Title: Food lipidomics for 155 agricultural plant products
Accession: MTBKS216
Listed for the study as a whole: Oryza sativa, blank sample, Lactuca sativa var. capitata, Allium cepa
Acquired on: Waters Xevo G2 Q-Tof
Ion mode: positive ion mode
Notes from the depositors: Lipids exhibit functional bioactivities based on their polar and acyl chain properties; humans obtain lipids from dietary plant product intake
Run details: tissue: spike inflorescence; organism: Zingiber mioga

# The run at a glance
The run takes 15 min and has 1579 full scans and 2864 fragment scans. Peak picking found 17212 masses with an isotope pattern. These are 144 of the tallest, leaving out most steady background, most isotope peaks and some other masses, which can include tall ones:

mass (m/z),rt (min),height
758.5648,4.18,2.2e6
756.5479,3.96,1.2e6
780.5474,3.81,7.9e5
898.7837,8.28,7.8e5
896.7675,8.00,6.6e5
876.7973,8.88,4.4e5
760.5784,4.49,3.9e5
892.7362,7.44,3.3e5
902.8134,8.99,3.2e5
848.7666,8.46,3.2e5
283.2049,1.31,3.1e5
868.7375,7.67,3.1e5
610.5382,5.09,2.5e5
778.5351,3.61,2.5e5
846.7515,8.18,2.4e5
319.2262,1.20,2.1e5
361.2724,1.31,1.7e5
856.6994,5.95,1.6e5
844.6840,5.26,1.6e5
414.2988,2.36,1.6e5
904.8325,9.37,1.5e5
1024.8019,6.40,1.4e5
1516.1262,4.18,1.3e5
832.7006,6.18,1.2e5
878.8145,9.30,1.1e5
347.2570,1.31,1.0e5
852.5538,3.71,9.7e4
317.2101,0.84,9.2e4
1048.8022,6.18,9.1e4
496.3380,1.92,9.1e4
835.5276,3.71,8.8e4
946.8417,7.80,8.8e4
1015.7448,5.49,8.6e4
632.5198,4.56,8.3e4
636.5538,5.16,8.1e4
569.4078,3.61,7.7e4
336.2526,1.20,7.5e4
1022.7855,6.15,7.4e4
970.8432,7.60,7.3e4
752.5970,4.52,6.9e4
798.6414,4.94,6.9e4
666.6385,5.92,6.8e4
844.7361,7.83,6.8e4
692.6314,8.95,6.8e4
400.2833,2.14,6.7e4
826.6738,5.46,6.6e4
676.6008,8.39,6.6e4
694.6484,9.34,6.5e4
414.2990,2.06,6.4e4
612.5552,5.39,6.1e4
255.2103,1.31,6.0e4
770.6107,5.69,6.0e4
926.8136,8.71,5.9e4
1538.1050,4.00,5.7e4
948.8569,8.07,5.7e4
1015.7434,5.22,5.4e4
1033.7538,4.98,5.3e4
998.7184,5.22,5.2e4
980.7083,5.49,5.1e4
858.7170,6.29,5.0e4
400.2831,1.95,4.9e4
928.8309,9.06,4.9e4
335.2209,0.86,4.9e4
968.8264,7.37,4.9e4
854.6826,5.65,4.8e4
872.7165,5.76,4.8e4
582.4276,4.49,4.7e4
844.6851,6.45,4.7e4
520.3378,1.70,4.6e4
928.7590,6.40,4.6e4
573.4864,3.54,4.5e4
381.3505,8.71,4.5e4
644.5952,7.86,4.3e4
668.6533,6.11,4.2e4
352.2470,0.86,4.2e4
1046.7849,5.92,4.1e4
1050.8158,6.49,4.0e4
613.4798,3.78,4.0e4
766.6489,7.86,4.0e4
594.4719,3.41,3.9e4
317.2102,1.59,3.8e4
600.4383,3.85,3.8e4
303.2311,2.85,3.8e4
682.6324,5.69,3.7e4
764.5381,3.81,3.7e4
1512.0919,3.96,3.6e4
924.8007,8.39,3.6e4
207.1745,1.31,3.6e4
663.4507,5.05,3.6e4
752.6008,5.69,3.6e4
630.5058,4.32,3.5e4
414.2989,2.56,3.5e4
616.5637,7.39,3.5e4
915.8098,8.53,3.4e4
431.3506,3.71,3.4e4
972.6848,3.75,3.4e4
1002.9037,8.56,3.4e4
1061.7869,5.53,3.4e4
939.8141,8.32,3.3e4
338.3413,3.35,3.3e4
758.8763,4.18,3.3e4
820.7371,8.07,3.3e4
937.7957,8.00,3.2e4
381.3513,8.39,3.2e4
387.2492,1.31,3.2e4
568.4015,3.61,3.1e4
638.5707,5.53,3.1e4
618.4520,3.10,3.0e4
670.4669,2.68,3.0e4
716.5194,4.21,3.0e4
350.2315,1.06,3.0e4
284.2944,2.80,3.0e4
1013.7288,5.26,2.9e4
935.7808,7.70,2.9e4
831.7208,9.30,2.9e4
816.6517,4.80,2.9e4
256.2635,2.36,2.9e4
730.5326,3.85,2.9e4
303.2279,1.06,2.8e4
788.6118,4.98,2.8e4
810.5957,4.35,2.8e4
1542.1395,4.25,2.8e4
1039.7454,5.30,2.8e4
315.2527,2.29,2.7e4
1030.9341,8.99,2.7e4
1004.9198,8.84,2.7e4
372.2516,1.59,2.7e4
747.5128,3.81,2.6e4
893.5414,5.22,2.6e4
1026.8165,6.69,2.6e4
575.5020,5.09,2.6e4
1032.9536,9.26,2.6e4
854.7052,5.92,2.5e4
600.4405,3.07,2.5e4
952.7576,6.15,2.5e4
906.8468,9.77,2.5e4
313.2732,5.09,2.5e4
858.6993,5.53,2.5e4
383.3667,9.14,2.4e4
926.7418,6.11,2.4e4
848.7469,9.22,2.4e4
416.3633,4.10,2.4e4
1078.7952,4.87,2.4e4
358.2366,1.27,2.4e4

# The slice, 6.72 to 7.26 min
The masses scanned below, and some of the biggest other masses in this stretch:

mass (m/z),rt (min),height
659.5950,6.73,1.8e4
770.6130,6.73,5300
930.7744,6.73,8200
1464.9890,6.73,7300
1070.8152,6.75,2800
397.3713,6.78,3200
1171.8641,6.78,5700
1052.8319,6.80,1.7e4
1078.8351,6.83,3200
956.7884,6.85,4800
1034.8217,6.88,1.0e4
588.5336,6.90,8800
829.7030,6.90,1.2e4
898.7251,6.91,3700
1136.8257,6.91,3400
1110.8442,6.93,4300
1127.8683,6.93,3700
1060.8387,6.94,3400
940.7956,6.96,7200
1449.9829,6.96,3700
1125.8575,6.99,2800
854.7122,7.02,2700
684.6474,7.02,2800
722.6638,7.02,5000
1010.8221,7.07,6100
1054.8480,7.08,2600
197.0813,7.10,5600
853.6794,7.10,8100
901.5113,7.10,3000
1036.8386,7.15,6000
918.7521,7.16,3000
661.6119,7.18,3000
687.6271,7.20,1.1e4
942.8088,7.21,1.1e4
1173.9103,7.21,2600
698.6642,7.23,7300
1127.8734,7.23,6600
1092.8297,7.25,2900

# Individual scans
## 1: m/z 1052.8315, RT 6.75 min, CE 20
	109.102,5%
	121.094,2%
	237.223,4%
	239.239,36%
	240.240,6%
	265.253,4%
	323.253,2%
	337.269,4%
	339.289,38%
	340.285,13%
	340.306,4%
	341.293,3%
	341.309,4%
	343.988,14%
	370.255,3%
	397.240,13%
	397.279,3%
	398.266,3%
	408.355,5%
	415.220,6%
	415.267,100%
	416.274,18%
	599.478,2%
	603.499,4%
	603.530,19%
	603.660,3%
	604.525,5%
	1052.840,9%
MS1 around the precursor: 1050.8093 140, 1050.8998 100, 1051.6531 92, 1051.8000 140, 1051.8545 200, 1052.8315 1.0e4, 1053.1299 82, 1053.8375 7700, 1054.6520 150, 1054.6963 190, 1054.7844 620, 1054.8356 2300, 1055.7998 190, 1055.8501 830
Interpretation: Ion formula probably C61H114NO12+. This scan alone may not settle the call.

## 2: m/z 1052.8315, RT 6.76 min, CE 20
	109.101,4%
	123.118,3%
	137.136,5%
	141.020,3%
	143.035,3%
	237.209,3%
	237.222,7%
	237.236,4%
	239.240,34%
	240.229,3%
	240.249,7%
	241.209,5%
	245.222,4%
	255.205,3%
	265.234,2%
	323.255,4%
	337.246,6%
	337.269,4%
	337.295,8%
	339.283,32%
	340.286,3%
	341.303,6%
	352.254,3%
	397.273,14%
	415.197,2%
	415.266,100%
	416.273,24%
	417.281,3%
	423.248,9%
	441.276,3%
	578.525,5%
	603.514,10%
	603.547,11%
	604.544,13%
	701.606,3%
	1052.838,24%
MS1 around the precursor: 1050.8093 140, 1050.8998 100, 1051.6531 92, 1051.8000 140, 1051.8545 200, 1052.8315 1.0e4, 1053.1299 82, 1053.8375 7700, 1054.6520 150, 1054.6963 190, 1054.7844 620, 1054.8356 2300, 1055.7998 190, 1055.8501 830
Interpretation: Ion formula probably C61H114NO12+. This scan alone may not settle the call.

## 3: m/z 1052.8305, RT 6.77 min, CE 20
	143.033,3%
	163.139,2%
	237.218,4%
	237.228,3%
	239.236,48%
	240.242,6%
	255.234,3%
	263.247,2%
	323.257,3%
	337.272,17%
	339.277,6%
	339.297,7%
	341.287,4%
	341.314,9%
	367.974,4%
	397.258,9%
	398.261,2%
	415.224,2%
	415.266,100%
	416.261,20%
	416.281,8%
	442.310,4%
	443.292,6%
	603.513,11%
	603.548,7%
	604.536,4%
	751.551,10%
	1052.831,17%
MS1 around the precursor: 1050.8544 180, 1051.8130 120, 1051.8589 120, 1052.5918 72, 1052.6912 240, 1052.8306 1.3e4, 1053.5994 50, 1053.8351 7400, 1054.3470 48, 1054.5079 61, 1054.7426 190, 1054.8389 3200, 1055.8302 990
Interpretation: Ion formula probably C61H114NO12+. This scan alone may not settle the call.

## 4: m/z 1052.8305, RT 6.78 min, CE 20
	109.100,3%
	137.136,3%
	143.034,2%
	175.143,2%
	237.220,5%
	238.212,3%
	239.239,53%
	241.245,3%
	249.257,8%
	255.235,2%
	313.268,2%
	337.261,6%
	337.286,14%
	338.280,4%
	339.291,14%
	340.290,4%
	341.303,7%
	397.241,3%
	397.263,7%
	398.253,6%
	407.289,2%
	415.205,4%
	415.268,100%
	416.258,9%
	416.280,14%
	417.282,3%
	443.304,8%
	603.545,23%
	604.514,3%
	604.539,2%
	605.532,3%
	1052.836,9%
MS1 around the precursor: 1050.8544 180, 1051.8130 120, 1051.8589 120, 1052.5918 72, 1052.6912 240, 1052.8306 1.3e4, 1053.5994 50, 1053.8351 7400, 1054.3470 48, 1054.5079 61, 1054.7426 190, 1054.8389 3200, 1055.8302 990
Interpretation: Ion formula probably C61H114NO12+. This scan alone may not settle the call.
Assigned peaks: 249.257 C18H33+; 339.291 C21H39O3+; 341.303 C21H41O3+; 398.253 C21H36NO6+; 415.268 C22H39O7+; 416.258 C28H34NO2+; 416.280 C25H38NO4+; 1052.836 C61H114NO12+ precursor

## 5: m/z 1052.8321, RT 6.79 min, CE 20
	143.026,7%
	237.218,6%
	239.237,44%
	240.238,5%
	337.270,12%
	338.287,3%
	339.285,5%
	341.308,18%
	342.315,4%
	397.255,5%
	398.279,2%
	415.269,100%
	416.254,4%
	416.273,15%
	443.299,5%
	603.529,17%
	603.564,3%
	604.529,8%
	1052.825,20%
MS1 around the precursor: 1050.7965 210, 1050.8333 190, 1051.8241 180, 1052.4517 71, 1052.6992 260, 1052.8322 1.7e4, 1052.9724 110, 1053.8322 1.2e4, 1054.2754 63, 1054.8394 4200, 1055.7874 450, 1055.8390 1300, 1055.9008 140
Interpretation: Tentatively CCCCCC=CCC=CCCCCCCCC(=O)OCC(COC1OC(C(=O)O)C(O)C(O)C1OC(=O)CCCCCCCCCCCCCCC)OC(=O)CCCCCCCCCCCCCCCCC or a related isomer (C61H110O12, [M+NH4]+).
Assigned peaks: 239.237 C16H31O+; 341.308 C24H39N+•; 342.315 C24H40N+; 397.255 C29H33O+; 415.269 C22H39O7+; 443.299 C24H43O7+; 604.529 C38H70NO4+; 1052.825 C61H114NO12+ precursor

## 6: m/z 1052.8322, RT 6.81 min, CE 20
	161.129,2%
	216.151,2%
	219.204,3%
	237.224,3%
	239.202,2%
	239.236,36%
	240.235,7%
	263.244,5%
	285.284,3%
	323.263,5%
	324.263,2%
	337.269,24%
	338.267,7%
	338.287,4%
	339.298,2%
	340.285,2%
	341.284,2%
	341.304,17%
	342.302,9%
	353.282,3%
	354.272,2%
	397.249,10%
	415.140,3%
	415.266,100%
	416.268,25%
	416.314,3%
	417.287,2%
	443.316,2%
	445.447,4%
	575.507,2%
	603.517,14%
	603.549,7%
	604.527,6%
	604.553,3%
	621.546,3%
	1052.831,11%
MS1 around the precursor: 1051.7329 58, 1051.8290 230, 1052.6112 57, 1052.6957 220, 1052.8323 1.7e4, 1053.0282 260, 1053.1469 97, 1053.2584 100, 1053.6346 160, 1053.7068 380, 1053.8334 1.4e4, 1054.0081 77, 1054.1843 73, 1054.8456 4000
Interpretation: Ion formula probably C61H114NO12+. This scan alone may not settle the call.

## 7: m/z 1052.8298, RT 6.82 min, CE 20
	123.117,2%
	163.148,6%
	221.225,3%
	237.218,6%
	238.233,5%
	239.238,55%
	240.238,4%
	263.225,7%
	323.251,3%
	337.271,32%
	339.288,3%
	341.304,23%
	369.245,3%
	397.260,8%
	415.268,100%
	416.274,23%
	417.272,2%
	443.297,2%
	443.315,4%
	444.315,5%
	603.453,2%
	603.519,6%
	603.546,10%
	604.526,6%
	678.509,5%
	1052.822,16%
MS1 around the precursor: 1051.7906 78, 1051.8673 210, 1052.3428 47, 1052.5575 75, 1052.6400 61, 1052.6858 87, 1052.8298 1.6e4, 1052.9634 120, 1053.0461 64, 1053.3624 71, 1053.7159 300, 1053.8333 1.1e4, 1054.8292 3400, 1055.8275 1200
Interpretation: Ion formula probably C61H114NO12+. This scan alone may not settle the call.
Assigned peaks: 163.148 C12H19+; 239.238 C16H31O+; 341.304 C21H41O3+; 397.260 C22H37O6+; 415.268 C22H39O7+; 603.519 C35H71O7+; 1052.822 C61H114NO12+ precursor
Possible structures for C61H110O12 [M+NH4]+ (probability): CCCCCC=CCC=CCCCCCCCC(=O)OCC(COC1OC(C(=O)O)C(O)C(O)C1OC(=O)CCCCCCCCCCCCCCC)OC(=O)CCCCCCCCCCCCCCCCC (0.33); other (0.67)

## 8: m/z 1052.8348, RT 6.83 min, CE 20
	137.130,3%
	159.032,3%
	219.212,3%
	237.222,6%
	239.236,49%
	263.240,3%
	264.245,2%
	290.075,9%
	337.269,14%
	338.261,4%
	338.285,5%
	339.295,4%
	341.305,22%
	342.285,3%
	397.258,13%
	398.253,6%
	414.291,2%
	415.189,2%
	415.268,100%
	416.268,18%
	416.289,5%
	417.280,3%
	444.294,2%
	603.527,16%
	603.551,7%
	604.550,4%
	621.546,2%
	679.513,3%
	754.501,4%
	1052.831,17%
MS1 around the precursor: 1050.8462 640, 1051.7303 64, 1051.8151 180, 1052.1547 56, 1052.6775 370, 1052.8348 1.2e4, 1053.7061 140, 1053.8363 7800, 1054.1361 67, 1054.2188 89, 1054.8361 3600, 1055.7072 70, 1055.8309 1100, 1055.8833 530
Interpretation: Tentatively CCCCCC=CCC=CCCCCCCCC(=O)OCC(COC1OC(C(=O)O)C(O)C(O)C1OC(=O)CCCCCCCCCCCCCCC)OC(=O)CCCCCCCCCCCCCCCCC or a related isomer (C61H110O12, [M+NH4]+).
Assigned peaks: 237.222 C16H29O+; 239.236 C16H31O+; 338.285 C24H36N+; 341.305 C21H41O3+; 397.258 C22H37O6+; 398.253 C21H36NO6+; 415.268 C22H39O7+; 1052.831 C61H114NO12+ precursor

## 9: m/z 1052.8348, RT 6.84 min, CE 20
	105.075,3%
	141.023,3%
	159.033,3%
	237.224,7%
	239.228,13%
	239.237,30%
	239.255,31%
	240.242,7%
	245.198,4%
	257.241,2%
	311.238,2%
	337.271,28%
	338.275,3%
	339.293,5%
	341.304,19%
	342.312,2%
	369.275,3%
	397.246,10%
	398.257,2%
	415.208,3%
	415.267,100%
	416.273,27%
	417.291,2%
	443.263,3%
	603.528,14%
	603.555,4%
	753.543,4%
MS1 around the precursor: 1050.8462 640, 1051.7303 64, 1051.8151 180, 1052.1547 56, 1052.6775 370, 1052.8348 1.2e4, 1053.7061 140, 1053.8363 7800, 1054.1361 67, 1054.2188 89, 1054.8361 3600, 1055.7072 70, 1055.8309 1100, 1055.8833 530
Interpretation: Ion formula probably C61H114NO12+. This scan alone may not settle the call.
Assigned peaks: 239.237 C16H31O+; 341.304 C21H41O3+; 415.267 C22H39O7+
Possible structures for C61H110O12 [M+NH4]+ (probability): CCCCCC=CCC=CCCCCCCCC(=O)OCC(COC1OC(C(=O)O)C(O)C(O)C1OC(=O)CCCCCCCCCCCCCCC)OC(=O)CCCCCCCCCCCCCCCCC (0.33); other (0.67)

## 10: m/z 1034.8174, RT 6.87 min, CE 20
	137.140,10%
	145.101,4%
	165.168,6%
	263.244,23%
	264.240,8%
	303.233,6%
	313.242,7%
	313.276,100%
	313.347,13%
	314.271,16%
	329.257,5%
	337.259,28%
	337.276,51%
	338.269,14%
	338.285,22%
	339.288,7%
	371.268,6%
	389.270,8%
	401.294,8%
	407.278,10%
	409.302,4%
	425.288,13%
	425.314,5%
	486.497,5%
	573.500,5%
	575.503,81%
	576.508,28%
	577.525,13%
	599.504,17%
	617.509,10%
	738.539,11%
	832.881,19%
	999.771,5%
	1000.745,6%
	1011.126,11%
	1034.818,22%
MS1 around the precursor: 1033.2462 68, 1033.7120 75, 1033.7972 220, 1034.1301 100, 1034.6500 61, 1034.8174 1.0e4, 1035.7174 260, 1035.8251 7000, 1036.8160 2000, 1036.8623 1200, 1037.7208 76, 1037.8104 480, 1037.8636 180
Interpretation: Ion formula probably C61H112NO11+. Another ion of the same compound would help confirm this.
Assigned peaks: 145.101 C11H13+; 303.233 C20H31O2+; 313.276 C19H37O3+; 313.347 C21H45O+; 337.259 C17H37O6+; 337.276 C24H35N+•; 338.269 C20H36NO3+; 338.285 C24H36N+; 389.270 C24H37O4+; 407.278 C24H39O5+; 425.288 C24H41O6+; 575.503 C37H67O4+; 577.525 C40H67NO+•; 599.504 C39H67O4+; 1034.818 C61H112NO11+ precursor

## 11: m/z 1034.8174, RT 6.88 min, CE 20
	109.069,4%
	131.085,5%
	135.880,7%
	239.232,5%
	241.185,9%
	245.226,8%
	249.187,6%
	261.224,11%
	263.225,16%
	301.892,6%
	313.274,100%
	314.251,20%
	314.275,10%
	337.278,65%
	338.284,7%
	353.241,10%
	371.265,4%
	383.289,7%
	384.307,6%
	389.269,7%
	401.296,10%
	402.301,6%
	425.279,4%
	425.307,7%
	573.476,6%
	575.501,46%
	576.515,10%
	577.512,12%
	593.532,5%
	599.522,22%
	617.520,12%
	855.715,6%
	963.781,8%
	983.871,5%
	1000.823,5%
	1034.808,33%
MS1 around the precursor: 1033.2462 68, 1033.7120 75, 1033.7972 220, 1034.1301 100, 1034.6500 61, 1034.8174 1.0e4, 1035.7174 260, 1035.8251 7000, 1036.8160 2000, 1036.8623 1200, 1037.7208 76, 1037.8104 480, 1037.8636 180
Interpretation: Ion formula probably C61H112NO11+. Another ion of the same compound would help confirm this.
Assigned peaks: 131.085 C10H11+; 245.226 C18H29+; 263.225 C17H29NO+•; 313.274 C19H37O3+; 337.278 C24H35N+•; 389.269 C24H37O4+; 402.301 C25H40NO3+; 425.307 C28H41O3+; 575.501 C37H67O4+; 593.532 C41H69O2+; 599.522 C36H71O6+; 963.781 C58H107O10+ (C3H5NO lost)

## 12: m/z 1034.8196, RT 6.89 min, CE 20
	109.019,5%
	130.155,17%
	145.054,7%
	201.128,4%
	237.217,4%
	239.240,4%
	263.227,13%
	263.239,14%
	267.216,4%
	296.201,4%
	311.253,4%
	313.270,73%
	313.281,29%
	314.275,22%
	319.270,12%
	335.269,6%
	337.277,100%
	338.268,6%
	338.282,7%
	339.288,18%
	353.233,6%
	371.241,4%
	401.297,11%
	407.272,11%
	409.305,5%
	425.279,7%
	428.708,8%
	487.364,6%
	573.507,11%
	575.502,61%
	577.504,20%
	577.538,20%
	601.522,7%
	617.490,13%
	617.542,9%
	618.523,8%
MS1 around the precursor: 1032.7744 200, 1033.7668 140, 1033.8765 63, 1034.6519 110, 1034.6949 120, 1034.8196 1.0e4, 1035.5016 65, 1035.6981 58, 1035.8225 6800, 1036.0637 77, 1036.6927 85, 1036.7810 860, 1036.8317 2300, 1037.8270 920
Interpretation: Ion formula probably C61H112NO11+. Another ion of the same compound would help confirm this.
Assigned peaks: 201.128 C14H17O+; 296.201 C20H26NO+; 337.277 C24H35N+•; 338.268 C20H36NO3+; 339.288 C21H39O3+; 353.233 C20H33O5+; 371.241 C20H35O6+; 407.272 C31H35+; 487.364 C27H51O7+; 573.507 C34H69O6+; 575.502 C37H67O4+; 577.504 C33H69O7+; 601.522 C39H69O4+

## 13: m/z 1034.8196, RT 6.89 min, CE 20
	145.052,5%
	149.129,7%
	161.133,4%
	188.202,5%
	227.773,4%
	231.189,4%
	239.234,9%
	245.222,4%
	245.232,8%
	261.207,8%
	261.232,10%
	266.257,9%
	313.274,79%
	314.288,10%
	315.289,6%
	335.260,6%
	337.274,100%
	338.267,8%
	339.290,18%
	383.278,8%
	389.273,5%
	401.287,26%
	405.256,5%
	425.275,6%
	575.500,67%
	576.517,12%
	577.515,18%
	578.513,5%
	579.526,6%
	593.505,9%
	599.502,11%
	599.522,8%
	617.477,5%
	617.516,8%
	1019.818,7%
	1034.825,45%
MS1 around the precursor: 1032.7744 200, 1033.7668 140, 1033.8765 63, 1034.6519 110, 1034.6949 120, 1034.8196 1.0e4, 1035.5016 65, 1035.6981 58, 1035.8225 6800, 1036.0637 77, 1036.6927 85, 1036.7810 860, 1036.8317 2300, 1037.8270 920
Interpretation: Ion formula probably C61H112NO11+. Another ion of the same compound would help confirm this.
Assigned peaks: 161.133 C12H17+; 188.202 C11H26NO+; 261.207 C14H29O4+; 313.274 C19H37O3+; 315.289 C19H39O3+; 335.260 C21H35O3+; 337.274 C21H37O3+; 339.290 C21H39O3+; 383.278 C22H39O5+; 405.256 C31H33+; 425.275 C20H41O9+; 576.517 C33H70NO6+; 578.513 C36H68NO4+; 599.502 C39H67O4+; 599.522 C36H71O6+; 617.477 C38H65O6+; 617.516 C39H69O5+; 1034.825 C61H112NO11+ precursor

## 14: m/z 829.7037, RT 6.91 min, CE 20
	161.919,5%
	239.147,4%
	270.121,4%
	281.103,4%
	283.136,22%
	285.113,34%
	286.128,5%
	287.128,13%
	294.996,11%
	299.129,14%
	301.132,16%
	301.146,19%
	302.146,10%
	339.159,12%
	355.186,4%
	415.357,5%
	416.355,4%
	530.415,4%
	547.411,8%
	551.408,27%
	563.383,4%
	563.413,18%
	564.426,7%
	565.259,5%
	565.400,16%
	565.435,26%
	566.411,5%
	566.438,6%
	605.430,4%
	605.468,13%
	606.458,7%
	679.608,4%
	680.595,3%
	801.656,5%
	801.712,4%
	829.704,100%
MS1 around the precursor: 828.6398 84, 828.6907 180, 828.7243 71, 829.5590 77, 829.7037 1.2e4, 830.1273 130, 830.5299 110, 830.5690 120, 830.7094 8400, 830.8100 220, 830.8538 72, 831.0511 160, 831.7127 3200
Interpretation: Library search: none. No formula scored well. Losses from the precursor: CO to 801.712.

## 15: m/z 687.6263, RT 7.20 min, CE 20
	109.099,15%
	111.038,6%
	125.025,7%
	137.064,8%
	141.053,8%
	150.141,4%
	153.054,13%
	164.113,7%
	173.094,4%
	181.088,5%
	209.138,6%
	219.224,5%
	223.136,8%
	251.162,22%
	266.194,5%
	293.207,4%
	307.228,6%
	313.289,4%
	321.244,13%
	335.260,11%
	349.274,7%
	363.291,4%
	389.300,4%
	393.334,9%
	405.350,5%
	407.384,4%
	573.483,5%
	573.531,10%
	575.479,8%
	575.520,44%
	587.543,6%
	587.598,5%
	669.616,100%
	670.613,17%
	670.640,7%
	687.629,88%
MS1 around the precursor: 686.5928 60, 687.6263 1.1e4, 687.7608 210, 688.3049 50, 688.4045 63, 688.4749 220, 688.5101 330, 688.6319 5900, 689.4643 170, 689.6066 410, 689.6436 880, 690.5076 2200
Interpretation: Ion formula probably C45H83O4+. Likely class: Glycerolipids.
Assigned peaks: 153.054 C8H9O3+; 307.228 C19H31O3+; 313.289 C23H37+; 321.244 C20H33O3+; 349.274 C22H37O3+; 363.291 C23H39O3+; 587.543 C39H71O3+; 669.616 C45H81O3+ (H2O lost); 687.629 C45H83O4+ precursor

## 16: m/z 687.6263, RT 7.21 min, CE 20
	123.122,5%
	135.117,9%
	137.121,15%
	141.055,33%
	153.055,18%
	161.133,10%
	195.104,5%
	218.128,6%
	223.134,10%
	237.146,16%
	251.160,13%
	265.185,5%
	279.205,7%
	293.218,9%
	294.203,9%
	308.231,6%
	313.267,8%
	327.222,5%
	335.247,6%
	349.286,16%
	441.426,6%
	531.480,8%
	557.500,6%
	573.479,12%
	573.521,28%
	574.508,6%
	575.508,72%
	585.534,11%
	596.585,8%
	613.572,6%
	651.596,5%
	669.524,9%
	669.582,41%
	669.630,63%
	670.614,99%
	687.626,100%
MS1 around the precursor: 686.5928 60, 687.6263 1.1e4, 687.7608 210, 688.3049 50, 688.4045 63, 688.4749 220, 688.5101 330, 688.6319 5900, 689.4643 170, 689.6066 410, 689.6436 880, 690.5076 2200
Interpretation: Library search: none. No formula scored well. Low-mass fragments fit 161.133 C12H17+, 153.055 C8H9O3+, 141.055 C7H9O3+, 135.117 C10H15+.

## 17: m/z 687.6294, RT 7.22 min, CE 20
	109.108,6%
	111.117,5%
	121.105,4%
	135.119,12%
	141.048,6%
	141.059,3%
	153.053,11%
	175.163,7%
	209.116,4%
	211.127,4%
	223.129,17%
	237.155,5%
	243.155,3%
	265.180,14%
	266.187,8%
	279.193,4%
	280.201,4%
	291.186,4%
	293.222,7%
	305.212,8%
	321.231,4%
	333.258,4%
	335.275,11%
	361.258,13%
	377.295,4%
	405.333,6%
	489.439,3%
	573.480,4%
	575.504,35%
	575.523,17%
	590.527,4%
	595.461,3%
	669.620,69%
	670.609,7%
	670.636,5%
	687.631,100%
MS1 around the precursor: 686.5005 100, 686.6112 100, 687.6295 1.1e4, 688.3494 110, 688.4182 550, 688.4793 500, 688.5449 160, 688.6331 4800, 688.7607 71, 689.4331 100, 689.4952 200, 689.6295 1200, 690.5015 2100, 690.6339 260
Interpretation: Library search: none. Tentative formulas, best first: C42H87O4S+, score 0.12. Losses from the precursor: H2O to 669.620. Low-mass fragments fit 111.117 C8H15+.

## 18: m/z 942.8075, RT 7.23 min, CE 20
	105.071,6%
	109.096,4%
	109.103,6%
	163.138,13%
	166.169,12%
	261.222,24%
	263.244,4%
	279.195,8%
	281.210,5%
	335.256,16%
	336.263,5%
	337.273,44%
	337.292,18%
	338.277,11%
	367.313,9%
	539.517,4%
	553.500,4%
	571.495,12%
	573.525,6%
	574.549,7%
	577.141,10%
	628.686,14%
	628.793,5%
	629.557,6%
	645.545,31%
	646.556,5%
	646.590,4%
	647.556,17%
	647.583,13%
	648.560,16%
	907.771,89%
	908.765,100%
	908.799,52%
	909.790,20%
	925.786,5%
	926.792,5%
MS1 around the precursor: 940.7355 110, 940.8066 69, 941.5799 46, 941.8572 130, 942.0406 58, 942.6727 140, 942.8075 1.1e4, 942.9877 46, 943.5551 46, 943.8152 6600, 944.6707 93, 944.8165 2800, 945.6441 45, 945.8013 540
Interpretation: Ion formula probably C59H108NO7+.

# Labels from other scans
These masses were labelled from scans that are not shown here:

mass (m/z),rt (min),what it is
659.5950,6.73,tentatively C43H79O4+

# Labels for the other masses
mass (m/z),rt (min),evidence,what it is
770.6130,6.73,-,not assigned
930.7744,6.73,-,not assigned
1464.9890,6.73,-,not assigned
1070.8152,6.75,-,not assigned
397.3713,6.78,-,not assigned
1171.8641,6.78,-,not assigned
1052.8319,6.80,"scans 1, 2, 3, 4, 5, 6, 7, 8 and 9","tentatively CCCCCC=CCC=CCCCCCCCC(=O)OCC(COC1OC(C(=O)O)C(O)C(O)C1OC(=O)CCCCCCCCCCCCCCC)OC(=O)CCCCCCCCCCCCCCCCC or an isomer, C61H110O12 [M+NH4]+"
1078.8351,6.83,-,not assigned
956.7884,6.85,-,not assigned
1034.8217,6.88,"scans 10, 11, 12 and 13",tentatively C61H112NO11+
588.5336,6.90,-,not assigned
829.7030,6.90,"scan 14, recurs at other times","not assigned (perhaps background, or a peak's tail)"
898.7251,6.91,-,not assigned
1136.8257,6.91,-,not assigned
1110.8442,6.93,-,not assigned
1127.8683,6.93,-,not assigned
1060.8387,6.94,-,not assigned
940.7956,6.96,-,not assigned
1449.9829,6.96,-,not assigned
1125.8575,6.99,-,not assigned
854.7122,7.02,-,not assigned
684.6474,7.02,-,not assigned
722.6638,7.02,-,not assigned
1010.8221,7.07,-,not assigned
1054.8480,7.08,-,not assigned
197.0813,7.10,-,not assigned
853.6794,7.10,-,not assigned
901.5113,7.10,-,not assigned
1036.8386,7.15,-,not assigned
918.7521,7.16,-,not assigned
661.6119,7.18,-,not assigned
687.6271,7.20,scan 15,tentatively C45H83O4+
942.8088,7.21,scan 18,tentatively C59H108NO7+
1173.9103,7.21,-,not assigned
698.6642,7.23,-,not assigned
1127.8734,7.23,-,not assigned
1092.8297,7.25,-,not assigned